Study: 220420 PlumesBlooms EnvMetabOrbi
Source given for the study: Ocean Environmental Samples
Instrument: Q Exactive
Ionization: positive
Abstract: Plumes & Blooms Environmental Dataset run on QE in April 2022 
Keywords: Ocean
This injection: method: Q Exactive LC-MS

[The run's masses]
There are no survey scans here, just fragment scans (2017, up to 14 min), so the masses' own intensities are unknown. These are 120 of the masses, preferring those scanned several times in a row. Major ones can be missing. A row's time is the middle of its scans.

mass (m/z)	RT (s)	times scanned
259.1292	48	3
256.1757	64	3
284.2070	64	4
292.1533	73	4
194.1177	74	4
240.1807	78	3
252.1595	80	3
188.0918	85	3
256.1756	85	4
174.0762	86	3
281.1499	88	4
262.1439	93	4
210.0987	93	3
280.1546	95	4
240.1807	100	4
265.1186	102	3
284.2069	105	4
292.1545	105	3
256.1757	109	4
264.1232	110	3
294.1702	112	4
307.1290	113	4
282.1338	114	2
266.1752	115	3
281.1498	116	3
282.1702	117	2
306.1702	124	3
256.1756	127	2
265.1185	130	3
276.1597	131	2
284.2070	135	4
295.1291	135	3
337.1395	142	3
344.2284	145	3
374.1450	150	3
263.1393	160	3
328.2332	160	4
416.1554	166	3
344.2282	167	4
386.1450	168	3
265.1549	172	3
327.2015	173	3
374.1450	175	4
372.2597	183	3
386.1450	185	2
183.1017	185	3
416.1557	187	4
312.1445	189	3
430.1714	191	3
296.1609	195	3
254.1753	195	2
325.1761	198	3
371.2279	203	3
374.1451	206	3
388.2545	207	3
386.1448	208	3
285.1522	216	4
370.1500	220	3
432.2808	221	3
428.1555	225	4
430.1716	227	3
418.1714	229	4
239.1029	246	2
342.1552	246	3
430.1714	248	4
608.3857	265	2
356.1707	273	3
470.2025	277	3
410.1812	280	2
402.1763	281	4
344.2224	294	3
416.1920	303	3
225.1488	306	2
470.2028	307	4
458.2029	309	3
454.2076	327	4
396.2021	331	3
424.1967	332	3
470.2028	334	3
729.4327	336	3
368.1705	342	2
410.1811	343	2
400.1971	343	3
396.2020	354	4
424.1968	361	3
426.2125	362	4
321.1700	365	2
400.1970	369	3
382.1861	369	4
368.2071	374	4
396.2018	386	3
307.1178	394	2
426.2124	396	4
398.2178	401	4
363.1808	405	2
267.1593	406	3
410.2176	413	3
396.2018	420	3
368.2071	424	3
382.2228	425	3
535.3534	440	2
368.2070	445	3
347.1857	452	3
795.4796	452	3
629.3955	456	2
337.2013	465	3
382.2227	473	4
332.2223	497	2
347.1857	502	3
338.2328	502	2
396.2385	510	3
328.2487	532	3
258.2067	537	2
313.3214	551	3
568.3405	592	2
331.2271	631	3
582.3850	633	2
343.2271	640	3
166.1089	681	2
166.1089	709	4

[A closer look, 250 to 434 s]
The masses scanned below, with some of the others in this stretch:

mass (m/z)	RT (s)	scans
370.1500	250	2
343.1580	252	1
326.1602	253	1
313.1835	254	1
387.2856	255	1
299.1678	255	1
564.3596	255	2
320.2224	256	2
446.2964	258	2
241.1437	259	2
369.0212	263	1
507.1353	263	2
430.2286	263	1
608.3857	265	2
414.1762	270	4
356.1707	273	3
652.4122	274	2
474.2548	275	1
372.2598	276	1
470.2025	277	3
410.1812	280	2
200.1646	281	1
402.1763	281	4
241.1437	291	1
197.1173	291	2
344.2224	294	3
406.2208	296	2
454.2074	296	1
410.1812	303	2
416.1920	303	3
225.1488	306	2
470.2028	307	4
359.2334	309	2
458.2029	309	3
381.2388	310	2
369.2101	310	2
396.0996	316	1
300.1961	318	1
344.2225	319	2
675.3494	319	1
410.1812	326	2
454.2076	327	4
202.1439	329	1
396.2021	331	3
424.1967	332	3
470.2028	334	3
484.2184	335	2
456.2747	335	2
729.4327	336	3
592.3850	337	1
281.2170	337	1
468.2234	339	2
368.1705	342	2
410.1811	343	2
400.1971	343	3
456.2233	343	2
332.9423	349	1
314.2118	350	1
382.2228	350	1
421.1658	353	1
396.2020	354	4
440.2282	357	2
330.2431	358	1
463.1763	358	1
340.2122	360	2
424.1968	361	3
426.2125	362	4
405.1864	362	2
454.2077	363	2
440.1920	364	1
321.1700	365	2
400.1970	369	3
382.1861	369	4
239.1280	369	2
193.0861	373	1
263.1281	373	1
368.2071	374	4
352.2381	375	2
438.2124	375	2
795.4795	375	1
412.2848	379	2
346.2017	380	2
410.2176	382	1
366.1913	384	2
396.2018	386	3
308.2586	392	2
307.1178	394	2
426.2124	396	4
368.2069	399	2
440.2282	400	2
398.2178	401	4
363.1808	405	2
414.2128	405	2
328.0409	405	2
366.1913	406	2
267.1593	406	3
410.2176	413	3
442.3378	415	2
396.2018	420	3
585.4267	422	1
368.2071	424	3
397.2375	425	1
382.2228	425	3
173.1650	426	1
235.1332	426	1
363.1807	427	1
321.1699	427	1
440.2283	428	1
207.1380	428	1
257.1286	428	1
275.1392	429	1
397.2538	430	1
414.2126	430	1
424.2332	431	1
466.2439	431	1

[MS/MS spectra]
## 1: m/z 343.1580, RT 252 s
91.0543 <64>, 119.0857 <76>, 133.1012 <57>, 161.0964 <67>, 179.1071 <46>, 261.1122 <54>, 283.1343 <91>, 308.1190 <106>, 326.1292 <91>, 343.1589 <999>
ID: Ion C16H24NO7+, likely [M+NH4]+ of C16H20O7; structure open. What was isolated is the M+1 isotope of that ion. Estimated probability 0.89.

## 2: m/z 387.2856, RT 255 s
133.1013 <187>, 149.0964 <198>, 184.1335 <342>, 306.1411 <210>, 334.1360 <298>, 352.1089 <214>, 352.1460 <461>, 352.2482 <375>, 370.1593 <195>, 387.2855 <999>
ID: Ion formula probably C20H39N2O5+. Estimated probability 0.56.
Fragment ions:
  133.1013 C10H13+
  149.0964 C10H13O+
  184.1335 C10H18NO2+
  352.2482 C20H34NO4+ (loss of H2O + NH3)
  387.2855 C20H39N2O5+ precursor

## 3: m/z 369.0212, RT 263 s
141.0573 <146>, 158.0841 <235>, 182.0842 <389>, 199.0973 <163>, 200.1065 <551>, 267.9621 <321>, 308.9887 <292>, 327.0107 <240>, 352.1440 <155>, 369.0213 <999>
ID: Precursor loses C2H2O to 327.0107.

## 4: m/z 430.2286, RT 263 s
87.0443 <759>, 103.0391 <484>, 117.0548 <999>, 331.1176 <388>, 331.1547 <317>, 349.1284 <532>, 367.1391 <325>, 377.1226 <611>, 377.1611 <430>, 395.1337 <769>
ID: Composition C17H36NO11+; not identified further. A better scan would help confirm this. Some main peaks are unassigned, so the spectrum may be mixed.

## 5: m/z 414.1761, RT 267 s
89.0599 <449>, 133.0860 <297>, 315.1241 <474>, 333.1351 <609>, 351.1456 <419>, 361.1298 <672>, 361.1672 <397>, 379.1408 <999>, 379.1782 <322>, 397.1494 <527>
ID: Ion C19H28NO9+, likely [M+NH4]+ of C19H24O9; structure open.

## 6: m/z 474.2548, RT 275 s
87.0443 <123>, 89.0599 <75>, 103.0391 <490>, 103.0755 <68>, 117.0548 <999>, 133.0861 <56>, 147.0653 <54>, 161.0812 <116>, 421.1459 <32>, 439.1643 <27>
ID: Likely COC(=O)COCCOCCOCCOCCOCCOCCOCCOCC(=O)O (C19H36O12, [M+NH4]+). Estimated probability 0.71. Class: Carboxylic acids and derivatives.
Ranked candidates for C19H36O12 [M+NH4]+:
  COC(=O)COCCOCCOCCOCCOCCOCCOCCOCC(=O)O (0.71)
  not listed (0.29)
Fragment ions:
  87.0443 C4H7O2+
  89.0599 C4H9O2+
  103.0391 C4H7O3+
  103.0755 C5H11O2+
  117.0548 C5H9O3+ from *CCOCC(=O)OC
  133.0861 C6H13O3+
  147.0653 C6H11O4+
  161.0812 C7H13O4+ from *CCOCCOCC(=O)OC

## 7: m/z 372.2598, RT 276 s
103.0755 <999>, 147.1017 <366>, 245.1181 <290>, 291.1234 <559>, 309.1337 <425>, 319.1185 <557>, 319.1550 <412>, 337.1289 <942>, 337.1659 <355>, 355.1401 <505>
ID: By mass alone: 147.1017 C7H15O3+, 103.0755 C5H11O2+.

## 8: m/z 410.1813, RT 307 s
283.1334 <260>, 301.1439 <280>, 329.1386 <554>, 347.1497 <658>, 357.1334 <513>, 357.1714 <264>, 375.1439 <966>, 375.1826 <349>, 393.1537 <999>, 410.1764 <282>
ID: Ion C20H28NO8+, likely [M+NH4]+ of C20H24O8; structure open. Estimated probability 0.96.
Fragment ions:
  283.1334 C18H19O3+
  301.1439 C18H21O4+
  329.1386 C19H21O5+
  347.1497 C19H23O6+ (loss of CH5NO2)
  357.1334 C20H21O6+ (loss of 2 H2O + NH3)
  375.1439 C20H23O7+ (loss of H2O + NH3)

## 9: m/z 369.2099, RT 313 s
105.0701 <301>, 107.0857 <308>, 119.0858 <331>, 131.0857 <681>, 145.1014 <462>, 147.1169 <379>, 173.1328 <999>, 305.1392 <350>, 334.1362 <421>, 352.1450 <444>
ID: Candidate ion formulas, none certain: C20H33O4S+, score 0.18; C23H30ClN2+, score 0.13. By mass alone: 173.1328 C13H17+, 147.1169 C11H15+, 145.1014 C11H13+, 131.0857 C10H11+, 119.0858 C9H11+, 107.0857 C8H11+, 105.0701 C8H9+.

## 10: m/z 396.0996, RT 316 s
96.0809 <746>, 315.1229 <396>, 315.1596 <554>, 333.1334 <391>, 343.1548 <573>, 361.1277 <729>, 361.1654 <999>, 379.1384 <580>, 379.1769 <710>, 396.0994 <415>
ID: By mass alone: 96.0809 C6H10N+.

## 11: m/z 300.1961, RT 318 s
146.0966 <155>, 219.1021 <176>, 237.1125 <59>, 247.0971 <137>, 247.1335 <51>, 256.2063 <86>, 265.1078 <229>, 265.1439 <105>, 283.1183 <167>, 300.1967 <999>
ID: Precursor loses CO2 to 256.2063. By mass alone: 146.0966 C10H12N+.

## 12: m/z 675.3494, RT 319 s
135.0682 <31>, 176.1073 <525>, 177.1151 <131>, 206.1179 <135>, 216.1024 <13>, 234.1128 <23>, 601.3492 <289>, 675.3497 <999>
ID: Candidate ion formulas, none certain: C35H51N2O11+, score 0.26. Precursor loses C2H2O3 to 601.3492.

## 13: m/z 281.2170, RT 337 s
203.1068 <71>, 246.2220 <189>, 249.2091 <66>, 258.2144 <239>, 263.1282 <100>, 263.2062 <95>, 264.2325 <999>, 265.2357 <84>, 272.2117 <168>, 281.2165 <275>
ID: No confident match or formula.

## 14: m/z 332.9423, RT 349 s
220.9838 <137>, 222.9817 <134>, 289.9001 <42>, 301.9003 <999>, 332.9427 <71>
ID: Candidate ion formulas, none certain: C14H7BrClN2O+, score 0.08. Precursor loses CH5N to 301.9003.

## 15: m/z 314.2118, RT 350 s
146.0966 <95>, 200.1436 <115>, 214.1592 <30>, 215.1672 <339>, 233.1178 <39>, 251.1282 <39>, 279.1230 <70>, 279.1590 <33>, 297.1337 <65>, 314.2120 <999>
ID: Ion C20H28NO2+, likely [M+H]+ of C20H27NO2; structure open. Estimated probability 0.70.
Fragment ions:
  146.0966 C10H12N+
  200.1436 C14H18N+
  214.1592 C15H20N+
  215.1672 C15H21N+•
  314.2120 C20H28NO2+ precursor

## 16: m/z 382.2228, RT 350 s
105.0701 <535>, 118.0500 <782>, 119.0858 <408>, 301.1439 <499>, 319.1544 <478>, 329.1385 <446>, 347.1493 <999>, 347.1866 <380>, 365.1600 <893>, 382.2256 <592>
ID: Precursor loses H2O + NH3 to 347.1866. By mass alone: 119.0858 C9H11+, 118.0500 C4H8NO3+, 105.0701 C8H9+.

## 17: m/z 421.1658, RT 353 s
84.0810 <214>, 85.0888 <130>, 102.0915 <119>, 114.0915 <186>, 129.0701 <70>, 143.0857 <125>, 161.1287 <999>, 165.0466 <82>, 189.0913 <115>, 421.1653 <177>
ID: Candidate ion formulas, none certain: C23H27ClN2NaO2+, score 0.14. By mass alone: 161.1287 C7H17N2O2+, 143.0857 C11H11+, 129.0701 C10H9+, 114.0915 C6H12NO+, 102.0915 C5H12NO+, 84.0810 C5H10N+.

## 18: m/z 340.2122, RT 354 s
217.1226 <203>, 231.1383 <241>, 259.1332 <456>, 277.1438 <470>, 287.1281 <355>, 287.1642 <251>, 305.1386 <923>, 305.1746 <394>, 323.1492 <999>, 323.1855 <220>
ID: Ion formula probably C18H30NO5+. Estimated probability 0.89.
Fragment ions:
  231.1383 C15H19O2+
  259.1332 C16H19O3+
  277.1438 C16H21O4+
  287.1642 C18H23O3+ (loss of 2 H2O + NH3)
  305.1746 C18H25O4+ (loss of H2O + NH3)
  323.1855 C18H27O5+ (loss of NH3)

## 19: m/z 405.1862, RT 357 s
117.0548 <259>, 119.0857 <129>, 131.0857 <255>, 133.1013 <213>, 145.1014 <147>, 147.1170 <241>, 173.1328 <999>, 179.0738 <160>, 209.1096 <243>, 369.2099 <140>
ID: Precursor loses HCl to 369.2099. By mass alone: 173.1328 C13H17+, 147.1170 C11H15+, 145.1014 C11H13+, 133.1013 C10H13+, 131.0857 C10H11+, 119.0857 C9H11+, 117.0548 C5H9O3+.

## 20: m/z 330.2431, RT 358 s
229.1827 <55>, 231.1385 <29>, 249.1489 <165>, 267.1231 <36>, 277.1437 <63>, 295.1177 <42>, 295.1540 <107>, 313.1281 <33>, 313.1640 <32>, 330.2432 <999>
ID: Not annotated.

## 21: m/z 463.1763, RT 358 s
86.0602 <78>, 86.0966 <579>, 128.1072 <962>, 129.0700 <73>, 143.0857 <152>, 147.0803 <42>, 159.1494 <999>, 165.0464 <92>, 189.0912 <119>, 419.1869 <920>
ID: Ion formula probably C21H33Cl2N2O5+. Estimated probability 0.72.
Fragment ions:
  86.0602 C4H8NO+
  86.0966 C5H12N+
  128.1072 C7H14NO+
  129.0700 C10H9+
  143.0857 C11H11+
  147.0803 C10H11O+
  159.1494 C8H19N2O+
  165.0464 C10H10Cl+
  189.0912 C12H13O2+
  419.1869 C20H33Cl2N2O3+ (loss of CO2)

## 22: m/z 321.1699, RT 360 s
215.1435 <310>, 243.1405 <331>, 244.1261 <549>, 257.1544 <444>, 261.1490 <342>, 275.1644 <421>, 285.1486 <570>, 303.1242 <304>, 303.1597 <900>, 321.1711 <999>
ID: Ion C18H25O5+, likely [M+H]+ of C18H24O5; structure open. Estimated probability 0.71.
Fragment ions:
  215.1435 C15H19O+
  257.1544 C17H21O2+ (loss of CH2O2 + H2O)
  261.1490 C16H21O3+ (loss of C2H4O2)
  275.1644 C17H23O3+ (loss of CH2O2)
  285.1486 C18H21O3+ (loss of 2 H2O)
  303.1597 C18H23O4+ (loss of H2O)
  321.1711 C18H25O5+ precursor

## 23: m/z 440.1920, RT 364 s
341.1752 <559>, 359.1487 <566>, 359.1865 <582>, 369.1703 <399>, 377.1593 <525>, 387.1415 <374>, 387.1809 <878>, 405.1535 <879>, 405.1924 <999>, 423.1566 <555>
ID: Ion C21H30NO9+, likely [M+NH4]+ of C21H26O9; structure open. A better scan would help confirm this. Estimated probability 0.88.
Fragment ions:
  359.1487 C20H23O6+
  377.1593 C20H25O7+ (loss of CH5NO2)

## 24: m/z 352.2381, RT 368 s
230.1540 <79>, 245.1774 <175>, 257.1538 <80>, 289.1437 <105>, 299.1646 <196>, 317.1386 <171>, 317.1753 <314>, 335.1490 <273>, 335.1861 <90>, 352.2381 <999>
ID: Probably not a sample metabolite as such: calcium adduct ion, CaC15H38NO5+. Estimated probability 0.50.

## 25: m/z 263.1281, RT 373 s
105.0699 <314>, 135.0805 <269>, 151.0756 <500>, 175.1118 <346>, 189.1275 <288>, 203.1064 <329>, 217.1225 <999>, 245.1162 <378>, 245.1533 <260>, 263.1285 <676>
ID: Precursor loses CH2O2 to 217.1225, C2H4O2 to 203.1064, C2H2O3 to 189.1275. By mass alone: 151.0756 C9H11O2+, 135.0805 C9H11O+, 105.0699 C8H9+.

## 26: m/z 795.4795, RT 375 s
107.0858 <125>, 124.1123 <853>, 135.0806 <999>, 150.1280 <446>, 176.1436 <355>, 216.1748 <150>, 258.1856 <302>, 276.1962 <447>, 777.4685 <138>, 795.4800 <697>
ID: Precursor loses H2O to 777.4685. By mass alone: 150.1280 C10H16N+, 135.0806 C9H11O+, 124.1123 C8H14N+, 107.0858 C8H11+.

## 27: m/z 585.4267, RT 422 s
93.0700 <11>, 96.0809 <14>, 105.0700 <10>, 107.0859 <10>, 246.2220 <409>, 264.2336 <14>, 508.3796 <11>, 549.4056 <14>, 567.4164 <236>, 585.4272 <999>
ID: Composition C35H57N2O5+; not identified further. Estimated probability 0.99.
Fragment ions:
  246.2220 C17H28N+
  567.4164 C35H55N2O4+ (loss of H2O)
  585.4272 C35H57N2O5+ precursor

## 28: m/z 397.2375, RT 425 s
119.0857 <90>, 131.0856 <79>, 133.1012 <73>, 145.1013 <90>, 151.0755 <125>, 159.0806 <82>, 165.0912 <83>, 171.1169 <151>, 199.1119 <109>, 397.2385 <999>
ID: Composition C25H33O4+; not identified further. Estimated probability 1.00.
Fragment ions:
  119.0857 C9H11+
  131.0856 C10H11+
  133.1012 C10H13+
  145.1013 C11H13+
  151.0755 C9H11O2+
  159.0806 C11H11O+
  165.0912 C10H13O2+
  171.1169 C13H15+
  199.1119 C14H15O+
  397.2385 C25H33O4+ precursor

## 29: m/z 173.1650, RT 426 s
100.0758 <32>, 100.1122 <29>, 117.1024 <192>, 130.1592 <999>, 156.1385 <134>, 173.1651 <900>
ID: Ion C9H21N2O+, likely [M+H]+ of C9H20N2O; structure open. Estimated probability 0.99.
Ranked candidates for C9H20N2O [M+H]+:
  1,1-dibutylurea, CCCCN(CCCC)C(N)=O (0.46)
  not listed (0.54)
Fragment ions:
  117.1024 C5H13N2O+ (loss of C4H8)
  130.1592 C8H20N+ (loss of HNCO)
  156.1385 C9H18NO+ (loss of NH3)
  173.1651 C9H21N2O+ precursor

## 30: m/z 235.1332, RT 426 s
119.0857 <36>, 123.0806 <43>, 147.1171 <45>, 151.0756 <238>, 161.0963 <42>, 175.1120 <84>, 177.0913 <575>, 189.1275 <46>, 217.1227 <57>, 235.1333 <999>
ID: Composition C14H19O3+; not identified further. Estimated probability 1.00.
Fragment ions:
  119.0857 C9H11+
  123.0806 C8H11O+
  147.1171 C11H15+ (loss of C3H4O3)
  151.0756 C9H11O2+ (loss of C5H8O)
  161.0963 C11H13O+ (loss of C3H6O2)
  175.1120 C12H15O+ (loss of C2H4O2)
  177.0913 C11H13O2+ (loss of C3H6O)
  189.1275 C13H17O+ (loss of CH2O2)
  217.1227 C14H17O2+ (loss of H2O)
  235.1333 C14H19O3+ precursor

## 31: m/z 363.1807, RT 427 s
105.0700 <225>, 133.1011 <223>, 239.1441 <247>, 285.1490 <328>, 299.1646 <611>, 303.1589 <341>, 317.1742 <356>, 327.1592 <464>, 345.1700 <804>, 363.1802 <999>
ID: Composition C20H27O6+; not identified further. Estimated probability 1.00.
Fragment ions:
  105.0700 C8H9+
  133.1011 C10H13+
  239.1441 C17H19O+
  285.1490 C18H21O3+ (loss of C2H6O3)
  299.1646 C19H23O3+ (loss of CH2O2 + H2O)
  303.1589 C18H23O4+ (loss of C2H4O2)
  327.1592 C20H23O4+ (loss of 2 H2O)
  345.1700 C20H25O5+ (loss of H2O)
  363.1802 C20H27O6+ precursor

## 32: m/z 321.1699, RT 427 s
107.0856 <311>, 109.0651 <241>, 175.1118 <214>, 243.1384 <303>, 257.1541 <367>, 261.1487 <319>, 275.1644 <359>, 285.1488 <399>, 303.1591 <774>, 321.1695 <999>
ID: Ion C18H25O5+, likely [M+H]+ of C18H24O5; structure open. Estimated probability 0.89.
Fragment ions:
  107.0856 C8H11+
  109.0651 C7H9O+
  175.1118 C12H15O+
  243.1384 C16H19O2+ (loss of C2H6O3)
  257.1541 C17H21O2+ (loss of CH2O2 + H2O)
  261.1487 C16H21O3+ (loss of C2H4O2)
  275.1644 C17H23O3+ (loss of CH2O2)
  285.1488 C18H21O3+ (loss of 2 H2O)
  303.1591 C18H23O4+ (loss of H2O)
  321.1695 C18H25O5+ precursor

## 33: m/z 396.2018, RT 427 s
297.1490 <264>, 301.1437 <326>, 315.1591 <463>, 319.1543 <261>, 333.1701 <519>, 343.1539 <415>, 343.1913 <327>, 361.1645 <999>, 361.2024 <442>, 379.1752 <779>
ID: Ion C20H30NO7+, likely [M+NH4]+ of C20H26O7; structure open. Estimated probability 0.99.
Fragment ions:
  297.1490 C19H21O3+
  301.1437 C18H21O4+
  315.1591 C19H23O4+
  319.1543 C18H23O5+ (loss of C2H7NO2)
  333.1701 C19H25O5+ (loss of CH5NO2)
  343.1539 C20H23O5+ (loss of 2 H2O + NH3)
  361.1645 C20H25O6+ (loss of H2O + NH3)
  379.1752 C20H27O7+ (loss of NH3)

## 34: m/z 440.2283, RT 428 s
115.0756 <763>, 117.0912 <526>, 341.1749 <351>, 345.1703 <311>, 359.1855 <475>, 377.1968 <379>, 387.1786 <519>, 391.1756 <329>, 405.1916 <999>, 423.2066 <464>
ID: Composition C22H34NO8+; not identified further. Estimated probability 1.00.
Fragment ions:
  115.0756 C6H11O2+
  117.0912 C6H13O2+
  341.1749 C21H25O4+
  345.1703 C20H25O5+
  359.1855 C21H27O5+
  377.1968 C21H29O6+ (loss of CH5NO2)
  391.1756 C21H27O7+
  405.1916 C22H29O7+ (loss of H2O + NH3)

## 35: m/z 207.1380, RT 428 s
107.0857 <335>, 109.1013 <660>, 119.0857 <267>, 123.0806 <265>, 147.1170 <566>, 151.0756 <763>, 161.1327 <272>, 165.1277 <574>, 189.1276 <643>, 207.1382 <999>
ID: Composition C13H19O2+; not identified further. Estimated probability 1.00.
Fragment ions:
  107.0857 C8H11+
  109.1013 C8H13+ (loss of C5H6O2)
  119.0857 C9H11+ (loss of C4H8O2)
  123.0806 C8H11O+ (loss of C5H8O)
  147.1170 C11H15+ (loss of C2H4O2)
  151.0756 C9H11O2+ (loss of C4H8)
  161.1327 C12H17+ (loss of CH2O2)
  165.1277 C11H17O+ (loss of C2H2O)
  189.1276 C13H17O+ (loss of H2O)
  207.1382 C13H19O2+ precursor

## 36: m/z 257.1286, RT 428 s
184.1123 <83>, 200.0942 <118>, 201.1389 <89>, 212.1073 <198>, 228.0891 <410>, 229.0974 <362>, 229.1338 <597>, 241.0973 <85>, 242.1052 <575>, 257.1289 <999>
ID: Composition C15H17N2O2+; not identified further. Estimated probability 1.00.
Fragment ions:
  184.1123 C13H14N+ (loss of C2H3NO2)
  200.0942 C12H12N2O+•
  201.1389 C13H17N2+ (loss of C2O2)
  212.1073 C14H14NO+ (loss of CH3NO)
  228.0891 C13H12N2O2+•
  229.0974 C13H13N2O2+ (loss of C2H4)
  229.1338 C14H17N2O+ (loss of CO)
  241.0973 C14H13N2O2+ (loss of CH4)
  242.1052 C14H14N2O2+•
  257.1289 C15H17N2O2+ precursor

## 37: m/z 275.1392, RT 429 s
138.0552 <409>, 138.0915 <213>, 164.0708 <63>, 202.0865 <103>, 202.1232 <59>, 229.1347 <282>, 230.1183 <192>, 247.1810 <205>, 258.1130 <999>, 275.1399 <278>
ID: Ion C15H19N2O3+, likely [M+H]+ of C15H18N2O3; structure open. Estimated probability 0.83.
Fragment ions:
  138.0552 C7H8NO2+
  138.0915 C8H12NO+
  164.0708 C9H10NO2+
  202.0865 C12H12NO2+ (loss of C3H7NO)
  202.1232 C13H16NO+ (loss of C2H3NO2)
  229.1347 C14H17N2O+ (loss of CH2O2)
  230.1183 C14H16NO2+ (loss of CH3NO)
  258.1130 C15H16NO3+ (loss of NH3)
  275.1399 C15H19N2O3+ precursor

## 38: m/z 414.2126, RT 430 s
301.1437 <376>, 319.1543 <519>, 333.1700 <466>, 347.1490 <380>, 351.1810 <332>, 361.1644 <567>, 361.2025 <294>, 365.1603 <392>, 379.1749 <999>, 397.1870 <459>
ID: Ion C20H32NO8+, likely [M+NH4]+ of C20H28O8; structure open. Estimated probability 0.96.
Fragment ions:
  301.1437 C18H21O4+
  319.1543 C18H23O5+
  333.1700 C19H25O5+
  347.1490 C19H23O6+
  351.1810 C19H27O6+ (loss of CH5NO2)
  361.1644 C20H25O6+ (loss of 2 H2O + NH3)
  365.1603 C19H25O7+
  379.1749 C20H27O7+ (loss of H2O + NH3)
  397.1870 C20H29O8+ (loss of NH3)

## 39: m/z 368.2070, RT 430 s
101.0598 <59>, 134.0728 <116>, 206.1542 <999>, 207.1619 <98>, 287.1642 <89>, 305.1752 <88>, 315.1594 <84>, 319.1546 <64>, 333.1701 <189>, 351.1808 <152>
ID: Composition C19H30NO6+; not identified further. Estimated probability 1.00.
Fragment ions:
  101.0598 C5H9O2+
  134.0728 C9H10O+•
  206.1542 C13H20NO+
  287.1642 C18H23O3+
  305.1752 C18H25O4+ (loss of CH5NO2)
  315.1594 C19H23O4+ (loss of 2 H2O + NH3)
  319.1546 C18H23O5+
  333.1701 C19H25O5+ (loss of H2O + NH3)
  351.1808 C19H27O6+ (loss of NH3)

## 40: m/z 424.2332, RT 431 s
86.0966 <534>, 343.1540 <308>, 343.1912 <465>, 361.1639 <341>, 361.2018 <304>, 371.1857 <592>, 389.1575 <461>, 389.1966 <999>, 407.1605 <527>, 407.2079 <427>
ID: Composition C22H34NO7+; not identified further. Estimated probability 1.00.
Fragment ions:
  343.1540 C20H23O5+
  343.1912 C21H27O4+
  361.2018 C21H29O5+ (loss of CH5NO2)
  371.1857 C22H27O5+ (loss of 2 H2O + NH3)
  389.1966 C22H29O6+ (loss of H2O + NH3)
  407.2079 C22H31O7+ (loss of NH3)

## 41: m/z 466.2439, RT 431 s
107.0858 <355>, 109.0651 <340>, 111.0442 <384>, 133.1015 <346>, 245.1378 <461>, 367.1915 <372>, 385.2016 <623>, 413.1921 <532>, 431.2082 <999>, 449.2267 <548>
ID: Composition C24H36NO8+; not identified further. Estimated probability 0.98.
Fragment ions:
  107.0858 C8H11+
  109.0651 C7H9O+
  111.0442 C6H7O2+
  133.1015 C10H13+
  245.1378 C12H21O5+
  367.1915 C23H27O4+
  385.2016 C23H29O5+
  431.2082 C24H31O7+ (loss of H2O + NH3)

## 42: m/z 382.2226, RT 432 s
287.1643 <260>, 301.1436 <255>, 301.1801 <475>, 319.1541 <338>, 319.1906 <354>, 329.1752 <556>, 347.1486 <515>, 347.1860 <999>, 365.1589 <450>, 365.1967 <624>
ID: Ion C20H32NO6+, likely [M+NH4]+ of C20H28O6; structure open. Estimated probability 0.96.
Fragment ions:
  287.1643 C18H23O3+
  301.1436 C18H21O4+
  301.1801 C19H25O3+
  319.1541 C18H23O5+
  319.1906 C19H27O4+ (loss of CH5NO2)
  329.1752 C20H25O4+ (loss of 2 H2O + NH3)
  347.1860 C20H27O5+ (loss of H2O + NH3)
  365.1967 C20H29O6+ (loss of NH3)

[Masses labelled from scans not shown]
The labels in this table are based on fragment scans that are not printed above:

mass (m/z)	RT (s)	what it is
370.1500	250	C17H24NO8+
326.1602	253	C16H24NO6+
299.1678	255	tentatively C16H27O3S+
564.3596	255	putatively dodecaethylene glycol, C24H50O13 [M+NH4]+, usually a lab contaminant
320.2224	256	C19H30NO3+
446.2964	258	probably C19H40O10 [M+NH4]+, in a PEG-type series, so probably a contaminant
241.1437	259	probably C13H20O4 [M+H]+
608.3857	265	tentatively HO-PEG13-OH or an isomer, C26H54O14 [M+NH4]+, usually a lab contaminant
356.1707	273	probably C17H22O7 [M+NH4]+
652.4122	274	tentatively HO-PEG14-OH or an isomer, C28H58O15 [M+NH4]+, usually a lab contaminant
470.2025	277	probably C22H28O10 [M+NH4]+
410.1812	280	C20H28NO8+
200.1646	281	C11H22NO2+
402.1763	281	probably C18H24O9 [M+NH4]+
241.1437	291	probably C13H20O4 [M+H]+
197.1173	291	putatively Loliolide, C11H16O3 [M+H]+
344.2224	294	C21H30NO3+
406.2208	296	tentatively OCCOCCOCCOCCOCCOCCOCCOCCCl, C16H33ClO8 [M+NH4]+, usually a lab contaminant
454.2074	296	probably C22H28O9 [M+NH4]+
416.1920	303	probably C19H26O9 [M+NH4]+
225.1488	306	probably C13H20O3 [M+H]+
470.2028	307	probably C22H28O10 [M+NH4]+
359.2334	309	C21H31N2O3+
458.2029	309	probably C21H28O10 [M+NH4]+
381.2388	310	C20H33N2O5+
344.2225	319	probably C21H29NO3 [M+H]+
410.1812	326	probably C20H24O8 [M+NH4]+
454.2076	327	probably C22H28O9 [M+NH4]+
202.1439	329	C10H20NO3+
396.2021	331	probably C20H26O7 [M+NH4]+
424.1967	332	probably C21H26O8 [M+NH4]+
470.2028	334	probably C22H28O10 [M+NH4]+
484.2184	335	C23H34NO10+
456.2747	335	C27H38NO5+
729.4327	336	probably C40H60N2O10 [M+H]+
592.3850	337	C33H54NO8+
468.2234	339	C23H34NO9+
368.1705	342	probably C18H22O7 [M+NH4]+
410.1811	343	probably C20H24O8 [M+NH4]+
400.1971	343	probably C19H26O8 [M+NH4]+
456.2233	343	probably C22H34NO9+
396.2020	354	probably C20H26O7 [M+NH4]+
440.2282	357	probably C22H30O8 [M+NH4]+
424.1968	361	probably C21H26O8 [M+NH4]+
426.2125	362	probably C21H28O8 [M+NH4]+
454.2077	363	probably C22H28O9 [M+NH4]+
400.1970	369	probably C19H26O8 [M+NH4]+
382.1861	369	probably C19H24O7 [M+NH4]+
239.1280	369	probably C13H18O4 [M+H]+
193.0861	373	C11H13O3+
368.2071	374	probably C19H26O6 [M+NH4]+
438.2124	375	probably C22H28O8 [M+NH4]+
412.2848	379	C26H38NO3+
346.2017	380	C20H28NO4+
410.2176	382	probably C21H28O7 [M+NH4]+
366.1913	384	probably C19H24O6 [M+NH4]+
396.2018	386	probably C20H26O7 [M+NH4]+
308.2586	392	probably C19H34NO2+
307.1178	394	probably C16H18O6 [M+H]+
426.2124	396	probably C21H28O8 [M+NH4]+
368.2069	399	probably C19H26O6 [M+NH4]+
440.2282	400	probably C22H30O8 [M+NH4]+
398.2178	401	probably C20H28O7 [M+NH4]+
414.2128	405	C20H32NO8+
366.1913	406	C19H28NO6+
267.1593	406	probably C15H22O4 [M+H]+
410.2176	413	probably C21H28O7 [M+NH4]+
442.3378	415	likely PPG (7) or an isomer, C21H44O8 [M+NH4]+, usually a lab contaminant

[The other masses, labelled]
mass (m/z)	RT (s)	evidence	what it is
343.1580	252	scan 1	perhaps an isotope peak of C16H24NO7+
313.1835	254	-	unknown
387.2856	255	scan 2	tentatively C20H39N2O5+
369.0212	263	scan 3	unknown
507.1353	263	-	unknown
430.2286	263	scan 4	probably C17H36NO11+ (the spectrum may be mixed)
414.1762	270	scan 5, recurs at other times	probably C19H24O9 [M+NH4]+ (perhaps background, or a peak's tail)
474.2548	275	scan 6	likely COC(=O)COCCOCCOCCOCCOCCOCCOCCOCC(=O)O, C19H36O12 [M+NH4]+, usually a lab contaminant
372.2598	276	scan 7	unknown
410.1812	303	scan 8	probably C20H24O8 [M+NH4]+
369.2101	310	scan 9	unknown
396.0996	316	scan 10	unknown
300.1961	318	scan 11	unknown
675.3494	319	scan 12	unknown
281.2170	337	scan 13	unknown
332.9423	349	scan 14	unknown
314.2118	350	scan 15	probably C20H27NO2 [M+H]+
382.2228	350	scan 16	unknown
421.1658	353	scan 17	unknown
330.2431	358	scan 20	unknown
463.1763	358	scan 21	tentatively C21H33Cl2N2O5+
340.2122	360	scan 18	tentatively C18H30NO5+
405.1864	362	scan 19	unknown
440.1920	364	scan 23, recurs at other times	probably C21H26O9 [M+NH4]+ (perhaps background, or a peak's tail)
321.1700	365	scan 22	probably C18H24O5 [M+H]+
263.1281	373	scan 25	unknown
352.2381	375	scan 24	probably a calcium adduct ion
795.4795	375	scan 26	unknown
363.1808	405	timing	probably [M+H-H2O]+ of the molecule that gives 398.2178 (C20H28O7)
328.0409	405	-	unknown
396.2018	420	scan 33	probably C20H26O7 [M+NH4]+
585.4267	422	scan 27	C35H57N2O5+
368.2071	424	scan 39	C19H30NO6+
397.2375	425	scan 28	C25H33O4+
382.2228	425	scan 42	probably C20H28O6 [M+NH4]+
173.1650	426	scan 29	probably C9H20N2O [M+H]+
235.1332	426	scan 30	C14H19O3+
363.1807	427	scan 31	C20H27O6+
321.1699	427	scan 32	probably C18H24O5 [M+H]+
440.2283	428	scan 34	C22H34NO8+
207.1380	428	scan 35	C13H19O2+
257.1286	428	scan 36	C15H17N2O2+
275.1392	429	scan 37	probably C15H18N2O3 [M+H]+
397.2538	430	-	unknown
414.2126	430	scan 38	probably C20H28O8 [M+NH4]+
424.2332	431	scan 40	C22H34NO7+
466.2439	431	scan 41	C24H36NO8+

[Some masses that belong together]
- At 401 s, 2 masses probably come from one molecule, C20H28O7: 398.2178 [M+NH4]+ and 363.1808 [M+H-H2O]+.